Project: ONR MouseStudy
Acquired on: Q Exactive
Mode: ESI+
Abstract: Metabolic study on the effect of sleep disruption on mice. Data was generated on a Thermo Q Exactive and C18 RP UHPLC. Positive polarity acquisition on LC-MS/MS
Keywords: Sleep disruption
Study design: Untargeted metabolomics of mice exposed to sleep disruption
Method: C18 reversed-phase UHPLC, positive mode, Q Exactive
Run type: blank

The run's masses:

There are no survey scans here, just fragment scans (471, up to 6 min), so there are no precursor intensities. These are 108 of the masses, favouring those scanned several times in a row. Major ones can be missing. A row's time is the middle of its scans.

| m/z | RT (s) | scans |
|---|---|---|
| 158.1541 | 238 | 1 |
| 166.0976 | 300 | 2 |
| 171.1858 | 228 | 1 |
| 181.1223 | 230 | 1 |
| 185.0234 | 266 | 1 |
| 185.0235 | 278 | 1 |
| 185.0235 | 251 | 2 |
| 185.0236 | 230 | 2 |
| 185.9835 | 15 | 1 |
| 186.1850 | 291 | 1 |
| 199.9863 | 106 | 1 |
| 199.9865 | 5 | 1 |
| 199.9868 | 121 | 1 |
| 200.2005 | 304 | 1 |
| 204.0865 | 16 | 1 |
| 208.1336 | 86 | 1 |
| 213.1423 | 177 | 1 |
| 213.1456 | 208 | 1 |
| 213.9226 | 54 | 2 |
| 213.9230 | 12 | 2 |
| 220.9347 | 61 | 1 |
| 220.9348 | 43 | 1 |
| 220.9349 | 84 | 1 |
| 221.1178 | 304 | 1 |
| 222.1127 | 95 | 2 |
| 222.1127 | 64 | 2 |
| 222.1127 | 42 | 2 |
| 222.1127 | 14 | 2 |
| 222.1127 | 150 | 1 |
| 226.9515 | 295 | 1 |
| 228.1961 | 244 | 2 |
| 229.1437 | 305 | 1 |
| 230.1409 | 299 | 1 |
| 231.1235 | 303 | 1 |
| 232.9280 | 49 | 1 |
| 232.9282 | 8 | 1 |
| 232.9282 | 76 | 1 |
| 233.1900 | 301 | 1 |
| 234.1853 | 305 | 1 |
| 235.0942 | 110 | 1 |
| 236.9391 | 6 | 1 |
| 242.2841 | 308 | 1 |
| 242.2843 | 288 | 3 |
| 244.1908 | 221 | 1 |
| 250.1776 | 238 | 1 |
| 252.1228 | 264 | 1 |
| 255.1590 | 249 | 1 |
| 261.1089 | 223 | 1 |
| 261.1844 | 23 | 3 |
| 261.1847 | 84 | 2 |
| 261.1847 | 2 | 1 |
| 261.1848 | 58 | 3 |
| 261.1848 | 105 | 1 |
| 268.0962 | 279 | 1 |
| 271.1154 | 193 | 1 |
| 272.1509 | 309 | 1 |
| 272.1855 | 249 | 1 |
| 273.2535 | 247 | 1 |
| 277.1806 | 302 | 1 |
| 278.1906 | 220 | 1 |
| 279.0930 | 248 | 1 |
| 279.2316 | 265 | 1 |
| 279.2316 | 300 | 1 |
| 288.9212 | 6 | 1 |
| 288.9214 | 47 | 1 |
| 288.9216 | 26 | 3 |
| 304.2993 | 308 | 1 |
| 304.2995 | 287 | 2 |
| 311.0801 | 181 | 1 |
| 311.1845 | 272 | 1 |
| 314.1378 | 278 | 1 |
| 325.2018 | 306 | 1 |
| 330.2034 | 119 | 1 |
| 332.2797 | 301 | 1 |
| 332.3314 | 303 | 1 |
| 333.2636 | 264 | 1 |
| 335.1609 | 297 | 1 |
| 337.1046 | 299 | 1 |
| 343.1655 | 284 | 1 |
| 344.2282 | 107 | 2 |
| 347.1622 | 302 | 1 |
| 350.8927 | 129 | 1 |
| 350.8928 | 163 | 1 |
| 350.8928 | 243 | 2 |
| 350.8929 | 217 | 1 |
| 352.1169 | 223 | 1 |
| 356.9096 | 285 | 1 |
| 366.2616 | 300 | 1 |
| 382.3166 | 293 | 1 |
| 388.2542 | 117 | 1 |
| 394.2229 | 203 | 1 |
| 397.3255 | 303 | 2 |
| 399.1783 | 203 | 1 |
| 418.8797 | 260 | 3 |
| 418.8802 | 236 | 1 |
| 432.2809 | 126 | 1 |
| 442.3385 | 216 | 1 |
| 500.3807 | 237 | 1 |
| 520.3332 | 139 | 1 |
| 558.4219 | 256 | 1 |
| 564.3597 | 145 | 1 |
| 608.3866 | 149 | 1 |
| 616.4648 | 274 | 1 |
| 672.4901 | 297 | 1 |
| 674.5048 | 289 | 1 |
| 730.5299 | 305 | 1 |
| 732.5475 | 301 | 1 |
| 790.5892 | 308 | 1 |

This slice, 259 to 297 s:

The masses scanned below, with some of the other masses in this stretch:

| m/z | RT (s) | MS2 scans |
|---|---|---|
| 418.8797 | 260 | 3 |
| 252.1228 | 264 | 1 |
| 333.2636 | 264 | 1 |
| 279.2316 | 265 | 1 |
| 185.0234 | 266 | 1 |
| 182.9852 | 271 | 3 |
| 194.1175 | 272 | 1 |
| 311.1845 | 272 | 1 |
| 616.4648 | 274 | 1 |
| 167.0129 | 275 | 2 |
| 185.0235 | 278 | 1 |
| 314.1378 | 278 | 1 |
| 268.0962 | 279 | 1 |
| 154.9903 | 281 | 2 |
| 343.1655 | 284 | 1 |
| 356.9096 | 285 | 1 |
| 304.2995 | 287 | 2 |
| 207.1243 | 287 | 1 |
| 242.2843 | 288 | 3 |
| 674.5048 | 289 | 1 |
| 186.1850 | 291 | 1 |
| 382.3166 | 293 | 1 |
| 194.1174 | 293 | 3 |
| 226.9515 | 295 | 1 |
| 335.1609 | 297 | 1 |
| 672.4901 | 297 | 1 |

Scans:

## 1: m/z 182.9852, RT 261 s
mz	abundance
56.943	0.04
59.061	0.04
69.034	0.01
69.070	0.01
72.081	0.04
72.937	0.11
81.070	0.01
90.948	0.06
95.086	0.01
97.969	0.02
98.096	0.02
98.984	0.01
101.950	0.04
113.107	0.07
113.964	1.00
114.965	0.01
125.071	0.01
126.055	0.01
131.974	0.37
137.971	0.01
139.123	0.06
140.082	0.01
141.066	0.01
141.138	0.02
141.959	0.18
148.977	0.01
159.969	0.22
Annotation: Likely inorganic or metal-containing ion.

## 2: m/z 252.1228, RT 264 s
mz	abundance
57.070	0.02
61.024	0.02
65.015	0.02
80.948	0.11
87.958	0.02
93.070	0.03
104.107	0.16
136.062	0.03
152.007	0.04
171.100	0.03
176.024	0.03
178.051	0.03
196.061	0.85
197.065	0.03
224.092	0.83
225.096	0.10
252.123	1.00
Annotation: Likely CCOC(=O)c1cc(C(=O)OCC)c(C)nc1C (C13H17NO4, [M+H]+).
Possible structures for C13H17NO4 [M+H]+ (probability):
CCOC(=O)c1cc(C(=O)OCC)c(C)nc1C (0.71)
diethyl 2-ethylpyridine-3,5-dicarboxylate, CCOC(=O)c1cnc(CC)c(C(=O)OCC)c1 (0.08)
none of these (0.21)

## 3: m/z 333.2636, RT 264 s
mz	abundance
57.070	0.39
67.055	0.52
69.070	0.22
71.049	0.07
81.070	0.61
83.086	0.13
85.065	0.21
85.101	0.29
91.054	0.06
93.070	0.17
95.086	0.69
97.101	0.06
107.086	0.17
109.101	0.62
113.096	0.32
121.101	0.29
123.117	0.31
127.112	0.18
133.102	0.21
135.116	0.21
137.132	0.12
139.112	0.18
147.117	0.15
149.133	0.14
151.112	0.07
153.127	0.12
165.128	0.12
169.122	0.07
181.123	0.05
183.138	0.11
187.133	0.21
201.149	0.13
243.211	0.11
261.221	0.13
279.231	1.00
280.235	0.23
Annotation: Fragments: 279.231 C18H31O2+, 109.101 C8H13+, 95.086 C7H11+, 81.070 C6H9+, 67.055 C5H7+, 57.070 C4H9+. Likely formula C18H36O5 ([M+H]+, ion C18H37O5+).
Possible structures for C18H36O5 [M+H]+ (probability):
9,11,12-trihydroxyoctadecanoic acid, CCCCCCC(O)C(O)CC(O)CCCCCCCC(=O)O (0.09)
10,11,12-trihydroxyoctadecanoic acid, CCCCCCC(O)C(O)C(O)CCCCCCCCC(=O)O (0.06)
9,10,12-trihydroxyoctadecanoic acid, CCCCCCC(O)CC(O)C(O)CCCCCCCC(=O)O (0.05)
none of these (0.80)

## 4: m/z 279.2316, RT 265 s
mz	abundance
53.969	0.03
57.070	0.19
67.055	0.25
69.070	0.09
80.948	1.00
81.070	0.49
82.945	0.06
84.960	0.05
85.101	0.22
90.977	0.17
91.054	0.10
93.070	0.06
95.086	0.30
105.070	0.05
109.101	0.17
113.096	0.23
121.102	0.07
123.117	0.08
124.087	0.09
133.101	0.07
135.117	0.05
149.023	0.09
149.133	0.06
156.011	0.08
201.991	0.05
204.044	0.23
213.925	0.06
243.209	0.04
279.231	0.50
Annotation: Assigned product ions: 113.096 C7H13O+, 95.086 C7H11+, 85.101 C6H13+, 81.070 C6H9+, 67.055 C5H7+, 57.070 C4H9+. Best ion formula, uncertain: C18H31O2+.

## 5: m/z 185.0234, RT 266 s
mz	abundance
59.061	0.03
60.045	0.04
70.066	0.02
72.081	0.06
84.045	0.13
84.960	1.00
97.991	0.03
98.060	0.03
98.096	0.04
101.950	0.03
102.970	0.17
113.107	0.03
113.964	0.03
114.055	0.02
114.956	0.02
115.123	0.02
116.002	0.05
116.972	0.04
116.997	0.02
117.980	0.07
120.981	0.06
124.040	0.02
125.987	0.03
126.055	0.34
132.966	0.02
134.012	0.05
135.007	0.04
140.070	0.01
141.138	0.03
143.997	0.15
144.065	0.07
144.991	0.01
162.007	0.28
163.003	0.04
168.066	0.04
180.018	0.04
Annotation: Reads as calcium adduct ion (CaC5H9N2O3+).

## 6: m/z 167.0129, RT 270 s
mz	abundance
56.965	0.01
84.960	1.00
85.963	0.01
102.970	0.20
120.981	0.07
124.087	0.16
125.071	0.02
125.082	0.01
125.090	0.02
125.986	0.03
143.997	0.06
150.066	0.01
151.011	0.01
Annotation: Likely inorganic or metal-containing ion.

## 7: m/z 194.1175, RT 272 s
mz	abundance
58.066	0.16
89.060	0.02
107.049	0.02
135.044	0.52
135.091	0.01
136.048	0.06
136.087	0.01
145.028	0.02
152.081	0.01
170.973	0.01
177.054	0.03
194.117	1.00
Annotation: Tentatively (4-carboxyphenyl)methyl-trimethylazanium, C[N+](C)(C)Cc1ccc(C(=O)O)cc1 (C11H16NO2, [M]+).
Possible structures for C11H16NO2 [M]+ (probability):
(4-carboxyphenyl)methyl-trimethylazanium, C[N+](C)(C)Cc1ccc(C(=O)O)cc1 (0.57)
(3-carboxyphenyl)methyl-trimethylazanium, C[N+](C)(C)Cc1cccc(C(=O)O)c1 (0.06)
none of these (0.37)

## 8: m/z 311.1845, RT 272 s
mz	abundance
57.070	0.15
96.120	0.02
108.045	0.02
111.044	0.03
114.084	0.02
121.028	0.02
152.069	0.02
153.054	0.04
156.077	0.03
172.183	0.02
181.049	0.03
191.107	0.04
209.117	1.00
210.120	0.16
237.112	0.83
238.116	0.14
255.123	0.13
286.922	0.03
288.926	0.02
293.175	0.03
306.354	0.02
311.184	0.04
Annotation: Likely formula C17H26O5 ([M+H]+, ion C17H27O5+).

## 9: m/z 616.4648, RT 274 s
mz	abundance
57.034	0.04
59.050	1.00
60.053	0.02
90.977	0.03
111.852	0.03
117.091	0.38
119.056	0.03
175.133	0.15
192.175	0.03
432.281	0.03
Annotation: Assigned ions: 117.091 C6H13O2+, 59.050 C3H7O+. Likely PPG (10), CC(O)COC(C)COC(C)COC(C)COC(C)COC(C)COC(C)COC(C)COC(C)COC(C)CO (C30H62O11, [M+NH4]+).
Possible structures for C30H62O11 [M+NH4]+ (probability):
PPG (10), CC(O)COC(C)COC(C)COC(C)COC(C)COC(C)COC(C)COC(C)COC(C)COC(C)CO (0.81)
CC(O)COC(C)COC(C)COC(C)COC(C)COCC(C)OCC(C)OCC(C)OCC(C)OCC(C)O (0.06)
none of these (0.13)

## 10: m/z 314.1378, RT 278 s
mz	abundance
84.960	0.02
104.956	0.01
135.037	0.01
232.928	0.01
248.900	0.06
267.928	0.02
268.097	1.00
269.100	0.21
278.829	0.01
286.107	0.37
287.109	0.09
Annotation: Likely Coumarin 314, CCOC(=O)c1cc2cc3c4c(c2oc1=O)CCCN4CCC3 (C18H19NO4, [M+H]+). A better scan would help confirm this.
Possible structures for C18H19NO4 [M+H]+ (probability):
Coumarin 314, CCOC(=O)c1cc2cc3c4c(c2oc1=O)CCCN4CCC3 (0.83)
none of these (0.17)

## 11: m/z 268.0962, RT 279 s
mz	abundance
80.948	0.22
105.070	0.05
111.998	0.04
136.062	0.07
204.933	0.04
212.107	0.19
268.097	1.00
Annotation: Best ion formula, uncertain: C16H14NO3+. A better scan would help confirm this.

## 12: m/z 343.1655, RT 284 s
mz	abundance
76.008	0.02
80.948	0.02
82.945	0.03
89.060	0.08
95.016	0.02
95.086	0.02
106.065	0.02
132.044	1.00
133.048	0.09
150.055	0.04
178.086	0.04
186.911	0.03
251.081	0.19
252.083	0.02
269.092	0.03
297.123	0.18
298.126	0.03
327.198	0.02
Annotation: Tentatively CCOC(=O)Nc1ccccc1Cc1ccccc1NC(=O)OCC or a related isomer (C19H22N2O4, [M+H]+). Likely class: Benzene and substituted derivatives.
Possible structures for C19H22N2O4 [M+H]+ (probability):
CCOC(=O)Nc1ccccc1Cc1ccccc1NC(=O)OCC (0.32)
CCOC(=O)Nc1ccc(Cc2ccc(NC(=O)OCC)cc2)cc1 (0.26)
CCOC(=O)Nc1ccc(Cc2ccccc2NC(=O)OCC)cc1 (0.06)
none of these (0.36)

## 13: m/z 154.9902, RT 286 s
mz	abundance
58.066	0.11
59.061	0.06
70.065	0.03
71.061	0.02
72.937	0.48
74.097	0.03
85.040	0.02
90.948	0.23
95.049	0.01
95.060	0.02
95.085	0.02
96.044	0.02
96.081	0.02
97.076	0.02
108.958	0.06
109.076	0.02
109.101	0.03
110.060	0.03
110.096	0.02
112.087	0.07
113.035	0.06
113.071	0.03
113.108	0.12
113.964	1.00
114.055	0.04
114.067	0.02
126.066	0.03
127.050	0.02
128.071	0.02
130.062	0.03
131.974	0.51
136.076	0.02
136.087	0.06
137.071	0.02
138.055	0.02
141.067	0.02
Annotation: Likely inorganic or metal-containing ion.

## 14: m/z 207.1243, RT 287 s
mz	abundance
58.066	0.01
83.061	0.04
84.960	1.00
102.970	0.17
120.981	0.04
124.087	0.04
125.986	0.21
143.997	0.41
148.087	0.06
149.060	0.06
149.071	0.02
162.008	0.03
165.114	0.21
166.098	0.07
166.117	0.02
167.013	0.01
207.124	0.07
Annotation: Best ion formula, uncertain: C10H15N4O+. Another ion of the same compound would help confirm this. Much of the strong signal is not assigned to this ion.

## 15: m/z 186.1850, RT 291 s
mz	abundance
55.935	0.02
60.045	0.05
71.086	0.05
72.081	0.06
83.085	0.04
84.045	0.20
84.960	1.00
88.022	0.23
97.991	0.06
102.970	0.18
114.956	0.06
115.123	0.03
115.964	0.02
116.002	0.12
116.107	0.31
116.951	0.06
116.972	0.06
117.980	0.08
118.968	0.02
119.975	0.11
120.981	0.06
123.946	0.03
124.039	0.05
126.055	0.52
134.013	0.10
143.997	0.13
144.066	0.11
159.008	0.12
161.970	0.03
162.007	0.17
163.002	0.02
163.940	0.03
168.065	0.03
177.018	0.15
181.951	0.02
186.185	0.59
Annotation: Likely formula C11H23NO ([M+H]+, ion C11H24NO+). Much of the strong signal is not assigned to this ion.

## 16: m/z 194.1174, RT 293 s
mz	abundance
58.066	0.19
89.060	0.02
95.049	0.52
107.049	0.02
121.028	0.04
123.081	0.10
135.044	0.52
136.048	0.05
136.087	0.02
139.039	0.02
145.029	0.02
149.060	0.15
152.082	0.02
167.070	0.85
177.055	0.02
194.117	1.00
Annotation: Likely formula C11H15NO2 ([M+H]+, ion C11H16NO2+).

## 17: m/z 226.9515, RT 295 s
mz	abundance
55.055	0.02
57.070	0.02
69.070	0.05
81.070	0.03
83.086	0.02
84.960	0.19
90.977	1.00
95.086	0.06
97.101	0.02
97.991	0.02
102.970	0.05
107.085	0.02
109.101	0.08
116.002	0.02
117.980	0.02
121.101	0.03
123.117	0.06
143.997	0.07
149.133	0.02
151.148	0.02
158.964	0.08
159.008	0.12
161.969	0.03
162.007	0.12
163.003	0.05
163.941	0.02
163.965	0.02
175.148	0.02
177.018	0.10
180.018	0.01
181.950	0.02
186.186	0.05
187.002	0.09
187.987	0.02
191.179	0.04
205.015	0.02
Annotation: Likely salt cluster ion.

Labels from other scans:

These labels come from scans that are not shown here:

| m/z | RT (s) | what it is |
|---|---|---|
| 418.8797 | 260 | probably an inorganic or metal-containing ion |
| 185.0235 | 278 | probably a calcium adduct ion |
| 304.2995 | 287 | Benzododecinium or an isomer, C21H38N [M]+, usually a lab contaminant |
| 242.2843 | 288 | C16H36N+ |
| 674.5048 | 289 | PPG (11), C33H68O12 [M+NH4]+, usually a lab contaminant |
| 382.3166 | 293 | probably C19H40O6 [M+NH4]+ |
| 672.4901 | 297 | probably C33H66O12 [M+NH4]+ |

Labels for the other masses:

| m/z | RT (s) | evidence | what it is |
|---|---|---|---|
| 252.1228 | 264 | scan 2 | likely CCOC(=O)c1cc(C(=O)OCC)c(C)nc1C, C13H17NO4 [M+H]+ |
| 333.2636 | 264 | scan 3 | probably C18H36O5 [M+H]+ |
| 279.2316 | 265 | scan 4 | tentatively C18H31O2+ |
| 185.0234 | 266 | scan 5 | probably a calcium adduct ion |
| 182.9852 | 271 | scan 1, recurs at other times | probably an inorganic or metal-containing ion (perhaps background, or a peak's tail) |
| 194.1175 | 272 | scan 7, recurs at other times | tentatively (4-carboxyphenyl)methyl-trimethylazanium, C11H16NO2 [M]+, usually a lab contaminant (perhaps background, or a peak's tail) |
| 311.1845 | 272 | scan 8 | probably C17H26O5 [M+H]+ |
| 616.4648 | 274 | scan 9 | likely PPG (10), C30H62O11 [M+NH4]+, usually a lab contaminant |
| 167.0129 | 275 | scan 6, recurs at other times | probably an inorganic or metal-containing ion (perhaps background, or a peak's tail) |
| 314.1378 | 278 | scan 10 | likely Coumarin 314, C18H19NO4 [M+H]+, usually a lab contaminant |
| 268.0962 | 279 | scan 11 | tentatively C16H14NO3+ |
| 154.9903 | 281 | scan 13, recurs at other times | probably an inorganic or metal-containing ion (perhaps background, or a peak's tail) |
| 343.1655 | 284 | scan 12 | tentatively CCOC(=O)Nc1ccccc1Cc1ccccc1NC(=O)OCC or an isomer, C19H22N2O4 [M+H]+, usually a lab contaminant |
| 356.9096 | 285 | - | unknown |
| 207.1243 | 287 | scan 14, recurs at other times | tentatively C10H15N4O+ (the spectrum may be mixed) (perhaps background, or a peak's tail) |
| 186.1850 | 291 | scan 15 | probably C11H23NO [M+H]+ (the spectrum may be mixed) |
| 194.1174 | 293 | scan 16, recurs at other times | probably C11H15NO2 [M+H]+ (perhaps background, or a peak's tail) |
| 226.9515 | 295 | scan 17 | probably a salt cluster ion |
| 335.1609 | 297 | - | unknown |